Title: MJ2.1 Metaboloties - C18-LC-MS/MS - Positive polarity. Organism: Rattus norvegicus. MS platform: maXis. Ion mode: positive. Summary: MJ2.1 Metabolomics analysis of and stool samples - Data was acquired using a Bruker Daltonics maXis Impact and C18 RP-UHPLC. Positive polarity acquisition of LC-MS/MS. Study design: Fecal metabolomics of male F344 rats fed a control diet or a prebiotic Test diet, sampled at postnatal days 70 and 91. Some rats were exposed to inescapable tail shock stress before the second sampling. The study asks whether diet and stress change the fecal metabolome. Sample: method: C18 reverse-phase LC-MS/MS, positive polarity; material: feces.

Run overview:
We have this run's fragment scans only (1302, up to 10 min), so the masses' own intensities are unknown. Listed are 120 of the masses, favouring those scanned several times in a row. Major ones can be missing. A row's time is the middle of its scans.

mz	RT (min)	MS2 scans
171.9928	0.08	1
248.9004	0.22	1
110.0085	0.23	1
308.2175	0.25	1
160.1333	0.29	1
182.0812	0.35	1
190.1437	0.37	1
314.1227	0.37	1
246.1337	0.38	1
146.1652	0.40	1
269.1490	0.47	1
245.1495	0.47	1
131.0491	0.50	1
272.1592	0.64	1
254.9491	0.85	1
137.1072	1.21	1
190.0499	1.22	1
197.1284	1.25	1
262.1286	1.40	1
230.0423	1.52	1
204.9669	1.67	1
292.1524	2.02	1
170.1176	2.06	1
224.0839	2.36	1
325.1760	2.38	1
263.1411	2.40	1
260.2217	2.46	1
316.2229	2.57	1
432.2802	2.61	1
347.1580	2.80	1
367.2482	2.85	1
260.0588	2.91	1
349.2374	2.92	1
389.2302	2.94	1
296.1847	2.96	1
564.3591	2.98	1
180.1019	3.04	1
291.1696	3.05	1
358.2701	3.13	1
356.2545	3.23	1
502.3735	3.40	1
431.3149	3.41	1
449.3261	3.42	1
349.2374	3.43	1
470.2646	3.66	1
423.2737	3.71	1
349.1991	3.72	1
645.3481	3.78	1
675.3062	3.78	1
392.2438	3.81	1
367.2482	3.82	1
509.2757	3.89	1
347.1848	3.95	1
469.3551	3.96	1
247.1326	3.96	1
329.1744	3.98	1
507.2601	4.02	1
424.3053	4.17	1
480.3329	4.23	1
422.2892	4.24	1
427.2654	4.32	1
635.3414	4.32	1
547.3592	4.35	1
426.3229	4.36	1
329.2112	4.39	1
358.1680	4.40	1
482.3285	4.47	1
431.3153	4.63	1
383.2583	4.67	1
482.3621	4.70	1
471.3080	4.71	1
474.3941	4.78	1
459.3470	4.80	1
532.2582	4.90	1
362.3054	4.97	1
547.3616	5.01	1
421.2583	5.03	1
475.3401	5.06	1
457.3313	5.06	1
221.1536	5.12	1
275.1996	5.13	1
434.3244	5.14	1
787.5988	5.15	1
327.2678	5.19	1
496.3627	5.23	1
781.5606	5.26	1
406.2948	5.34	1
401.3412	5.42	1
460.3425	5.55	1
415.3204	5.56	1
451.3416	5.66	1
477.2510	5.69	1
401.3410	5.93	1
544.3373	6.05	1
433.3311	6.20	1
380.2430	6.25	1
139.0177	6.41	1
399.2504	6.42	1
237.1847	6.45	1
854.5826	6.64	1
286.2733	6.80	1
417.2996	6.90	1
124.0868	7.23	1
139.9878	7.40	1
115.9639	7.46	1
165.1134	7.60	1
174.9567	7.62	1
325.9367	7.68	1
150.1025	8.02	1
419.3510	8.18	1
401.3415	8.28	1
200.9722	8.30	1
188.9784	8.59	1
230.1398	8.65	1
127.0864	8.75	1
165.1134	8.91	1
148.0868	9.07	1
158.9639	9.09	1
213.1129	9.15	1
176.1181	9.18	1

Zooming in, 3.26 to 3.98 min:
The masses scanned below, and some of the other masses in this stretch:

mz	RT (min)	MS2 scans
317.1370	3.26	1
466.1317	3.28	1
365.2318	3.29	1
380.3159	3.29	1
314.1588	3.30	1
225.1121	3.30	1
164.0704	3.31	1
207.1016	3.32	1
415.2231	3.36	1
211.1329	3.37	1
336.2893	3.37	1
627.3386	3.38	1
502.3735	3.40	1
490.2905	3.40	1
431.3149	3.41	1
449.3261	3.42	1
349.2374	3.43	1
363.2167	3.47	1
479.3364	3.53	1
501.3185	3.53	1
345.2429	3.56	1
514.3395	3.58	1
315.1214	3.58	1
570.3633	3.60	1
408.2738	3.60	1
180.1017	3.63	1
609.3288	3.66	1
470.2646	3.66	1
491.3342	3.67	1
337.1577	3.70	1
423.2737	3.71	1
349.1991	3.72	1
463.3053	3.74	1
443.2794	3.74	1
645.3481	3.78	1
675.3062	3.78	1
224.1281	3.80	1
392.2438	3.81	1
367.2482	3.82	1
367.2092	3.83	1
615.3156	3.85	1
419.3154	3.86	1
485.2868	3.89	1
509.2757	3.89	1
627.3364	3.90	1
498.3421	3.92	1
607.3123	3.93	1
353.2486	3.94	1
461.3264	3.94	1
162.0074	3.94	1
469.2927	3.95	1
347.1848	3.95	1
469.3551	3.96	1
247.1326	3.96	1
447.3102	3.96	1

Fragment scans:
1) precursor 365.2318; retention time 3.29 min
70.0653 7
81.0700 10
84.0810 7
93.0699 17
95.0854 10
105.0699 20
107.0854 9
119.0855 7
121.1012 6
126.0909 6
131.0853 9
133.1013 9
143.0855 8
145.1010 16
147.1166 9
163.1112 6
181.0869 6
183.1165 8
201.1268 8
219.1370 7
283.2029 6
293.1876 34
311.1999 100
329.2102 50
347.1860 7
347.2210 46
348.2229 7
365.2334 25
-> The ion is C21H33O5+. Confidence 1.00.
Peak formulas, by exact mass: 365.2334 precursor | 347.2210 C21H31O4+ loss of H2O | 329.2102 C21H29O3+ loss of 2 H2O | 311.1999 C21H27O2+ loss of 3 H2O | 201.1268 C14H17O+ | 183.1165 C14H15+ | 181.0869 C10H13O3+ | 163.1112 C11H15O+ | 147.1166 C11H15+ | 145.1010 C11H13+ | 143.0855 C11H11+ | 133.1013 C10H13+ | 131.0853 C10H11+ | 121.1012 C9H13+ | 119.0855 C9H11+ | 107.0854 C8H11+ | 105.0699 C8H9+ | 95.0854 C7H11+ | 93.0699 C7H9+ | 81.0700 C6H9+

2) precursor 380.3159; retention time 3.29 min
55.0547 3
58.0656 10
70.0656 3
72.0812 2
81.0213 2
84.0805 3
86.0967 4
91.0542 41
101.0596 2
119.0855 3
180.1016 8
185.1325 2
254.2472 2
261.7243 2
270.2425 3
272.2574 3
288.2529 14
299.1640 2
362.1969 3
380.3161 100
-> The ion is C23H42NO3+. Confidence 0.99.
Peak formulas, by exact mass: 380.3161 precursor | 288.2529 C16H34NO3+ loss of C7H8 | 272.2574 C16H34NO2+ | 270.2425 C16H32NO2+ | 254.2472 C16H32NO+ | 185.1325 C14H17+ | 180.1016 C10H14NO2+ | 119.0855 C9H11+ | 101.0596 C5H9O2+ | 91.0542 C7H7+ | 86.0967 C5H12N+ | 84.0805 C5H10N+ | 72.0812 C4H10N+ | 70.0656 C4H8N+ | 58.0656 C3H8N+ | 55.0547 C4H7+

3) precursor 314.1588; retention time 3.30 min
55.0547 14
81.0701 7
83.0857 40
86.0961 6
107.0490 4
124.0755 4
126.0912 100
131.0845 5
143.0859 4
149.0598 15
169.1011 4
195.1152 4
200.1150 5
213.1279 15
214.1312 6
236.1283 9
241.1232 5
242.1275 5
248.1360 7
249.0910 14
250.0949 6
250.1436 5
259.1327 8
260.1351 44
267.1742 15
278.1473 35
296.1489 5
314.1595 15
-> The ion is C15H24NO6+. This scan alone may not settle the call. Confidence 0.91.
Peak formulas, by exact mass: 314.1595 precursor | 296.1489 C15H22NO5+ loss of H2O | 250.1436 C14H20NO3+ loss of CH2O2 + H2O | 236.1283 C13H18NO3+ loss of C2H6O3 | 169.1011 C13H13+ | 149.0598 C9H9O2+ | 143.0859 C11H11+ | 126.0912 C7H12NO+ | 124.0755 C7H10NO+ | 107.0490 C7H7O+ | 86.0961 C5H12N+ | 83.0857 C6H11+ | 81.0701 C6H9+ | 55.0547 C4H7+

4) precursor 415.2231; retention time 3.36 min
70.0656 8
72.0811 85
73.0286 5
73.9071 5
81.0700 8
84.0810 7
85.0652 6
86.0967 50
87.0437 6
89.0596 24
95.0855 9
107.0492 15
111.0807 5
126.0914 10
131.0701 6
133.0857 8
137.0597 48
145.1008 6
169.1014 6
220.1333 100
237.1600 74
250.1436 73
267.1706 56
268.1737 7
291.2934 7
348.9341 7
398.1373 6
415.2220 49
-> Ion C23H31N2O5+, likely [M+H]+ of C23H30N2O5; structure open. Confidence 0.96. Likely class: Phenols.
Possible structures for C23H30N2O5 [M+H]+ (probability): COc1cc(CCC(=O)NCCCCNC(=O)CCc2ccc(O)cc2)ccc1O (in silico), p=0.21 | something else, p=0.79
Peak formulas, by exact mass: 415.2220 precursor | 267.1706 C14H23N2O3+ | 250.1436 C14H20NO3+ | 237.1600 C13H21N2O2+ | 220.1333 C13H18NO2+ | 169.1014 C13H13+ | 145.1008 C11H13+ | 137.0597 C8H9O2+ | 131.0701 C6H11O3+ | 126.0914 C7H12NO+ | 111.0807 C7H11O+ | 107.0492 C7H7O+ | 95.0855 C7H11+ | 87.0437 C4H7O2+ | 86.0967 C5H12N+ | 85.0652 C5H9O+ | 84.0810 C5H10N+ | 81.0700 C6H9+ | 73.0286 C3H5O2+ | 72.0811 C4H10N+ | 70.0656 C4H8N+

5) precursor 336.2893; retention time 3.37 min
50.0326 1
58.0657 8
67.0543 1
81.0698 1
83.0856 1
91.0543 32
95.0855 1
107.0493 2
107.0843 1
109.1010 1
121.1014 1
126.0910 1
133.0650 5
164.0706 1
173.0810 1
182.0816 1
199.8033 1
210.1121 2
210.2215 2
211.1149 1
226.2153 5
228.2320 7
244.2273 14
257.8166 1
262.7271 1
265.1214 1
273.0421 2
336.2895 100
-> Ion C21H38NO2+, likely [M]+ of C21H38NO2; structure open. Confidence 0.92.
Possible structures for C21H38NO2 [M]+ (probability): C[N+](C)(CCCCCCCCCCC(O)CO)Cc1ccccc1 (in silico), p=0.19 | something else, p=0.81
Peak formulas, by exact mass: 336.2895 precursor | 244.2273 C14H30NO2+ loss of C7H8 | 228.2320 C14H30NO+ | 210.2215 C14H28N+ | 133.0650 C9H9O+ | 126.0910 C7H12NO+ | 107.0493 C7H7O+ | 91.0543 C7H7+ | 81.0698 C6H9+ | 58.0657 C3H8N+

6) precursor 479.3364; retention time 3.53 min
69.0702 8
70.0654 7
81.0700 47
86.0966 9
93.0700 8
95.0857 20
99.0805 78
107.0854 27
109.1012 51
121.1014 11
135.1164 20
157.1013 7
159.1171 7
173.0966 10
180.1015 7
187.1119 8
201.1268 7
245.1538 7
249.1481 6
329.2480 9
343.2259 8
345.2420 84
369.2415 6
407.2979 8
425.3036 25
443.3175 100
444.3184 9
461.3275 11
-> The ion is C28H47O6+. Confidence 0.99.
Peak formulas, by exact mass: 461.3275 C28H45O5+ loss of H2O | 443.3175 C28H43O4+ loss of 2 H2O | 425.3036 C28H41O3+ loss of 3 H2O | 345.2420 C22H33O3+ | 329.2480 C22H33O2+ | 249.1481 C15H21O3+ | 245.1538 C16H21O2+ | 201.1268 C14H17O+ | 187.1119 C13H15O+ | 173.0966 C12H13O+ | 159.1171 C12H15+ | 157.1013 C12H13+ | 135.1164 C10H15+ | 121.1014 C9H13+ | 109.1012 C8H13+ | 107.0854 C8H11+ | 99.0805 C6H11O+ | 95.0857 C7H11+ | 93.0700 C7H9+ | 81.0700 C6H9+ | 69.0702 C5H9+

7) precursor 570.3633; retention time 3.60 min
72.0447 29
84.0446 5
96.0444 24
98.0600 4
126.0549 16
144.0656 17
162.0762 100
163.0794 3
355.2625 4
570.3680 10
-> Ion C30H52NO9+, likely [M+H]+ of C30H51NO9; structure open. Confidence 0.96.
Peak formulas, by exact mass: 570.3680 precursor | 162.0762 C6H12NO4+ | 144.0656 C6H10NO3+ | 126.0549 C6H8NO2+ | 98.0600 C5H8NO+ | 96.0444 C5H6NO+ | 84.0446 C4H6NO+ | 72.0447 C3H6NO+

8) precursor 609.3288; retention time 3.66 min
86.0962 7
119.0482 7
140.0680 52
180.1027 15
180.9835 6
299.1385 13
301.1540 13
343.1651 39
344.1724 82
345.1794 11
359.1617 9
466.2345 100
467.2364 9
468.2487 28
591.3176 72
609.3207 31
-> Ion C33H45N4O7+, likely [M+H]+ of C33H44N4O7; structure open. Confidence 0.96.
Peak formulas, by exact mass: 591.3176 C33H43N4O6+ loss of H2O | 468.2487 C26H34N3O5+ | 466.2345 C26H32N3O5+ | 359.1617 C19H23N2O5+ | 345.1794 C16H27NO7+• | 344.1724 C19H24N2O4+• | 343.1651 C19H23N2O4+ | 301.1540 C17H21N2O3+ | 299.1385 C17H19N2O3+ | 180.1027 C10H14NO2+ | 86.0962 C5H12N+

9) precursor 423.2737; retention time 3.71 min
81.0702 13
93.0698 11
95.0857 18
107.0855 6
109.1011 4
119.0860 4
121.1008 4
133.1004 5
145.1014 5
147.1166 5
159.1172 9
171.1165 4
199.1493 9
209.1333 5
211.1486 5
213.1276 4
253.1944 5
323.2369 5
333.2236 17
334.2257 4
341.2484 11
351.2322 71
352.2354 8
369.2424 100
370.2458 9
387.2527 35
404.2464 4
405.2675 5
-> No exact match. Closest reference: 3alpha,6beta,7beta,12alpha-Tetrahydroxy-5beta-cholan-24-oic Acid, CC(CCC(=O)O)C1CCC2C3C(O)C(O)C4CC(O)CCC4(C)C3CC(O)C12C ([M+H]+ 425.2898), shifted by -2.0157 (-H2). That gives C24H38O6 ([M+H]+). Treat the relationship as a lead only.
Peak formulas, by exact mass: 387.2527 C24H35O4+ loss of 2 H2O | 369.2424 C24H33O3+ loss of 3 H2O | 351.2322 C24H31O2+ | 341.2484 C23H33O2+ | 323.2369 C23H31O+ | 211.1486 C16H19+ | 209.1333 C16H17+ | 171.1165 C13H15+ | 159.1172 C12H15+ | 147.1166 C11H15+ | 145.1014 C11H13+ | 133.1004 C10H13+ | 107.0855 C8H11+

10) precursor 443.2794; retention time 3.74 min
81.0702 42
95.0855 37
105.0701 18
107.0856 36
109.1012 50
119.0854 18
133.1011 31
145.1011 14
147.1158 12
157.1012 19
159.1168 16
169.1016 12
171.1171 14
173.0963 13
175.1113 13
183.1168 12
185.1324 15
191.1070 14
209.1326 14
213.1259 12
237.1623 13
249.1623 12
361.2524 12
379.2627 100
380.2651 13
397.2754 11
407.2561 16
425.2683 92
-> The ion is C27H39O5+. Confidence 1.00.
Peak formulas, by exact mass: 425.2683 C27H37O4+ loss of H2O | 397.2754 C26H37O3+ loss of CH2O2 | 379.2627 C26H35O2+ loss of CH2O2 + H2O | 361.2524 C26H33O+ | 209.1326 C16H17+ | 191.1070 C12H15O2+ | 185.1324 C14H17+ | 183.1168 C14H15+ | 175.1113 C12H15O+ | 173.0963 C12H13O+ | 171.1171 C13H15+ | 169.1016 C13H13+ | 159.1168 C12H15+ | 157.1012 C12H13+ | 145.1011 C11H13+ | 133.1011 C10H13+ | 119.0854 C9H11+ | 109.1012 C8H13+ | 107.0856 C8H11+ | 105.0701 C8H9+ | 95.0855 C7H11+ | 81.0702 C6H9+

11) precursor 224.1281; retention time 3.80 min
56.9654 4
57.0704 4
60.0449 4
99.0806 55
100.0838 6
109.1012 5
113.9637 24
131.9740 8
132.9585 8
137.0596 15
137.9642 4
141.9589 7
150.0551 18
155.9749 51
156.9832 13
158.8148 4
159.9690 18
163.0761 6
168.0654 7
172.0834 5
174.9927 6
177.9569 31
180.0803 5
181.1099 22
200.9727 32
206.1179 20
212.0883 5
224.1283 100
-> Tentative composition C12H18NO3+.

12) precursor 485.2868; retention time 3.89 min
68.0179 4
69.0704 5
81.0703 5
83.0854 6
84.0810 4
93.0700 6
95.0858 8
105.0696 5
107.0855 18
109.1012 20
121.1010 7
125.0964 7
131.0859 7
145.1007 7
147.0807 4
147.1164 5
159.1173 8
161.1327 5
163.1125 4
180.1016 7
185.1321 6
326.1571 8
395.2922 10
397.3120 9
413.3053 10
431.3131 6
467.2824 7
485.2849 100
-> Low-mass fragments fit 161.1327 C12H17+, 159.1173 C12H15+, 147.1164 C11H15+, 145.1007 C11H13+, 131.0859 C10H11+, 125.0964 C8H13O+, 121.1010 C9H13+, 109.1012 C8H13+, 107.0855 C8H11+, 105.0696 C8H9+, 95.0858 C7H11+, 93.0700 C7H9+, 84.0810 C5H10N+, 83.0854 C6H11+, 81.0703 C6H9+, 69.0704 C5H9+. Commonly read as 84.0810 (lysine or pipecolate immonium), though other structures fit.

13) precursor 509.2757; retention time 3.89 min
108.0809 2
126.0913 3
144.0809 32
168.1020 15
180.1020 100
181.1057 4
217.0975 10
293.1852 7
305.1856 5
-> Tentative formulas, best first: C28H37N4O5+ 0.70. The first would be C28H36N4O5 as [M+H]+. Under C28H37N4O5+: fragment formulas: 305.1856 C17H25N2O3+, 293.1852 C16H25N2O3+, 217.0975 C12H13N2O2+, 180.1020 C10H14NO2+, 168.1020 C9H14NO2+, 144.0809 C10H10N+.

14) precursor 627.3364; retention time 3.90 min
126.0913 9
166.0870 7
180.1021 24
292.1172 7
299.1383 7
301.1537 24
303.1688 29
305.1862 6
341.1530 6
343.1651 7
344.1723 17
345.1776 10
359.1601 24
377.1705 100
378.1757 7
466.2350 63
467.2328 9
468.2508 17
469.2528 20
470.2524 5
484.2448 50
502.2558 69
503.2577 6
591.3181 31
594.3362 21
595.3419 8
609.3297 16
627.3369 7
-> Ion C33H47N4O8+, likely [M+H]+ of C33H46N4O8; structure open. Confidence 0.89.
Peak formulas, by exact mass: 627.3369 precursor | 609.3297 C33H45N4O7+ loss of H2O | 591.3181 C33H43N4O6+ loss of 2 H2O | 502.2558 C26H36N3O7+ | 484.2448 C26H34N3O6+ | 469.2528 C23H37N2O8+ | 467.2328 C30H31N2O3+ | 377.1705 C19H25N2O6+ | 359.1601 C19H23N2O5+ | 345.1776 C14H25N4O6+ | 344.1723 C19H24N2O4+• | 343.1651 C19H23N2O4+ | 341.1530 C24H21O2+ | 305.1862 C17H25N2O3+ | 301.1537 C17H21N2O3+ | 299.1383 C17H19N2O3+ | 292.1172 C15H18NO5+ | 180.1021 C10H14NO2+ | 166.0870 C9H12NO2+ | 126.0913 C7H12NO+

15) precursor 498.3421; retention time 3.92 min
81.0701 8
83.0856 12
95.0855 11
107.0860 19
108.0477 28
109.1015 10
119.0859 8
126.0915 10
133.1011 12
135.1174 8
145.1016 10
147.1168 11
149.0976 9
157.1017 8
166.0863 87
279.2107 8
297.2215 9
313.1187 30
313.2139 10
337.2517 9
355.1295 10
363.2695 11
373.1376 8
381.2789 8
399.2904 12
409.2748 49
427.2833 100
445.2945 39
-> The ion is C27H48NO7+. Confidence 0.95. Likely class: Steroids and steroid derivatives.
Peak formulas, by exact mass: 445.2945 C27H41O5+ loss of 2 H2O + NH3 | 427.2833 C27H39O4+ | 409.2748 C27H37O3+ | 399.2904 C26H39O3+ | 381.2789 C26H37O2+ | 363.2695 C26H35O+ | 337.2517 C24H33O+ | 166.0863 C9H12NO2+ | 157.1017 C12H13+ | 147.1168 C11H15+ | 145.1016 C11H13+ | 135.1174 C10H15+ | 133.1011 C10H13+ | 119.0859 C9H11+ | 109.1015 C8H13+ | 107.0860 C8H11+ | 95.0855 C7H11+ | 83.0856 C6H11+ | 81.0701 C6H9+

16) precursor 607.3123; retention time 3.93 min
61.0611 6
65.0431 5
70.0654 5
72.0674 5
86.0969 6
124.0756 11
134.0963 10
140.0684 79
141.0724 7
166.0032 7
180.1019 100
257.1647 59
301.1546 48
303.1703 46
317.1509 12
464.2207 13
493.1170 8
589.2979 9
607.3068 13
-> Tentative composition C33H43N4O7+. Confidence 0.72.
Peak formulas, by exact mass: 607.3068 precursor | 464.2207 C31H30NO3+ | 317.1509 C17H21N2O4+ | 303.1703 C17H23N2O3+ | 301.1546 C17H21N2O3+ | 257.1647 C16H21N2O+ | 180.1019 C10H14NO2+ | 140.0684 C5H8N4O+• | 134.0963 C9H12N+ | 124.0756 C7H10NO+ | 86.0969 C5H12N+ | 70.0654 C4H8N+

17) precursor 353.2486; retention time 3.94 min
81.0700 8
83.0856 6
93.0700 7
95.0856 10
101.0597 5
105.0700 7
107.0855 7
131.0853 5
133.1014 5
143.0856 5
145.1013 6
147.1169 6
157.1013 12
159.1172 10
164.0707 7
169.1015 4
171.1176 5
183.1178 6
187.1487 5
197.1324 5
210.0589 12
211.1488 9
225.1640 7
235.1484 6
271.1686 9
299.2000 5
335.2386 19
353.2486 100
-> The ion is C24H33O2+. May be an in-source fragment. Confidence 0.99.
Peak formulas, by exact mass: 353.2486 precursor | 299.2000 C20H27O2+ loss of C4H6 | 271.1686 C18H23O2+ loss of C6H10 | 235.1484 C18H19+ | 225.1640 C17H21+ | 211.1488 C16H19+ | 197.1324 C15H17+ | 187.1487 C14H19+ | 183.1178 C14H15+ | 171.1176 C13H15+ | 169.1015 C13H13+ | 159.1172 C12H15+ | 157.1013 C12H13+ | 147.1169 C11H15+ | 145.1013 C11H13+ | 143.0856 C11H11+ | 133.1014 C10H13+ | 131.0853 C10H11+ | 107.0855 C8H11+ | 105.0700 C8H9+ | 101.0597 C5H9O2+ | 95.0856 C7H11+ | 93.0700 C7H9+ | 83.0856 C6H11+ | 81.0700 C6H9+

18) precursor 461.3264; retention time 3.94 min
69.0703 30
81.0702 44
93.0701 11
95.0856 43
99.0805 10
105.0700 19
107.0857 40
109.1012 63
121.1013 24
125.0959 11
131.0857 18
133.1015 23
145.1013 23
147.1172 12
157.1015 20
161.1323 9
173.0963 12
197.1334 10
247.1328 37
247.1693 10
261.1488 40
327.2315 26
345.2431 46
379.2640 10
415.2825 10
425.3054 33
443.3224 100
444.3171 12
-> The ion is C28H45O5+. Confidence 0.99.
Peak formulas, by exact mass: 425.3054 C28H41O3+ loss of 2 H2O | 379.2640 C26H35O2+ | 345.2431 C22H33O3+ | 327.2315 C22H31O2+ | 261.1488 C16H21O3+ | 247.1693 C16H23O2+ | 247.1328 C15H19O3+ | 197.1334 C15H17+ | 173.0963 C12H13O+ | 161.1323 C12H17+ | 157.1015 C12H13+ | 147.1172 C11H15+ | 145.1013 C11H13+ | 133.1015 C10H13+ | 131.0857 C10H11+ | 125.0959 C8H13O+ | 121.1013 C9H13+ | 109.1012 C8H13+ | 107.0857 C8H11+ | 105.0700 C8H9+ | 99.0805 C6H11O+ | 95.0856 C7H11+ | 93.0701 C7H9+ | 81.0702 C6H9+ | 69.0703 C5H9+

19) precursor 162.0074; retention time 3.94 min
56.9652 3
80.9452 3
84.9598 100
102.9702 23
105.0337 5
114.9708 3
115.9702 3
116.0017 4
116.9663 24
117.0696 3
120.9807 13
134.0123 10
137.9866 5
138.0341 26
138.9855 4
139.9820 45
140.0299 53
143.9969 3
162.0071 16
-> Likely inorganic or metal-containing ion. Confidence 0.80.

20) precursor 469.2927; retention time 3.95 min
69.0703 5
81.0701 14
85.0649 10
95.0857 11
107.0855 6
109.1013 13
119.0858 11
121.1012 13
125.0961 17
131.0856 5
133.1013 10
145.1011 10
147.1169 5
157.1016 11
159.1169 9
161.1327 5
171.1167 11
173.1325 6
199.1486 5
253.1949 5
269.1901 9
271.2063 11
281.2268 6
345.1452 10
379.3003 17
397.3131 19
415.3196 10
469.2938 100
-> The ion is C27H42NaO5+. This ion alone may not settle the call. Confidence 0.98.
Peak formulas, by exact mass: 469.2938 precursor | 281.2268 C21H29+ | 271.2063 C19H27O+ | 269.1901 C19H25O+ | 253.1949 C19H25+ | 199.1486 C15H19+ | 173.1325 C13H17+ | 171.1167 C13H15+ | 161.1327 C12H17+ | 159.1169 C12H15+ | 157.1016 C12H13+ | 147.1169 C11H15+ | 145.1011 C11H13+ | 133.1013 C10H13+ | 131.0856 C10H11+ | 125.0961 C8H13O+ | 121.1012 C9H13+ | 119.0858 C9H11+ | 109.1013 C8H13+ | 107.0855 C8H11+ | 95.0857 C7H11+ | 85.0649 C5H9O+ | 81.0701 C6H9+ | 69.0703 C5H9+

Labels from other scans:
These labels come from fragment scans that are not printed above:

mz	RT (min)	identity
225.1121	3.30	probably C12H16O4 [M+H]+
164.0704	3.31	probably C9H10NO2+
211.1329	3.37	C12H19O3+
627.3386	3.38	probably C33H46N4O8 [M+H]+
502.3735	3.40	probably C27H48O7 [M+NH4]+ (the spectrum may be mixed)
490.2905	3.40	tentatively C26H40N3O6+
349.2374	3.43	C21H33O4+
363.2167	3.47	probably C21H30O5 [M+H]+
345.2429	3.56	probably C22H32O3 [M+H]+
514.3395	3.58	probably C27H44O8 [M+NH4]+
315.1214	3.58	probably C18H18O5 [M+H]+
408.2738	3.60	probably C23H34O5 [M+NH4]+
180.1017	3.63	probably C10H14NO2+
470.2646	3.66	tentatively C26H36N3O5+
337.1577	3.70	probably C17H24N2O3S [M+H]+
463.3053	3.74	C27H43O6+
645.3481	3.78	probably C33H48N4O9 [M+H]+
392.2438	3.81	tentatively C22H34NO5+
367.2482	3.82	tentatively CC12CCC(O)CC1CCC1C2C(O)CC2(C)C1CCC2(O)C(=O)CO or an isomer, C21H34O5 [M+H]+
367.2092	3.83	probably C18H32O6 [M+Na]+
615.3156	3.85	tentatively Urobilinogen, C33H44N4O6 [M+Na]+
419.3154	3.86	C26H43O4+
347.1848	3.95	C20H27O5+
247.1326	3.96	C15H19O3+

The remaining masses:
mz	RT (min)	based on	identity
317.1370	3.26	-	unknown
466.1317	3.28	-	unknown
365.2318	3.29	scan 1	C21H33O5+
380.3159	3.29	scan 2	C23H42NO3+
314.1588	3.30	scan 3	probably C15H24NO6+
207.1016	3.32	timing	probably [M+H-H2O]+ of the molecule that gives 225.1121 (C12H16O4)
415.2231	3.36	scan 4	probably C23H30N2O5 [M+H]+
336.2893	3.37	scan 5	probably C21H38NO2 [M]+
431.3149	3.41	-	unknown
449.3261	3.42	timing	probably [M+H-2H2O]+ of the molecule that gives 502.3735 (C27H48O7)
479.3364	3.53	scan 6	C28H47O6+
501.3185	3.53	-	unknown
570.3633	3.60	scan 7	probably C30H51NO9 [M+H]+
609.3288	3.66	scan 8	probably C33H44N4O7 [M+H]+
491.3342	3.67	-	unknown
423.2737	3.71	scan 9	probably C24H38O6 [M+H]+
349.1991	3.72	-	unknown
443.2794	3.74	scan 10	C27H39O5+
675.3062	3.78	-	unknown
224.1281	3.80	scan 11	tentatively C12H18NO3+
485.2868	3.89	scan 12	unknown
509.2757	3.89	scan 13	unknown
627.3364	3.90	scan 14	probably C33H46N4O8 [M+H]+
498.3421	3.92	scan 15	C27H48NO7+
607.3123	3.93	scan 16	tentatively C33H43N4O7+
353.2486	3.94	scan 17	C24H33O2+
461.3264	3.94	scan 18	C28H45O5+
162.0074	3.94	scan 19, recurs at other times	probably an inorganic or metal-containing ion (perhaps background, or a peak's tail)
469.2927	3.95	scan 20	probably C27H42NaO5+
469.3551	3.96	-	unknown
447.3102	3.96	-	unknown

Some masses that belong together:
- At 3.30 min, 2 masses probably come from one molecule, C12H16O4: 225.1121 [M+H]+ and 207.1016 [M+H-H2O]+.
- At 3.40 min, 2 masses probably come from one molecule, C27H48O7: 502.3735 [M+NH4]+ and 449.3261 [M+H-2H2O]+.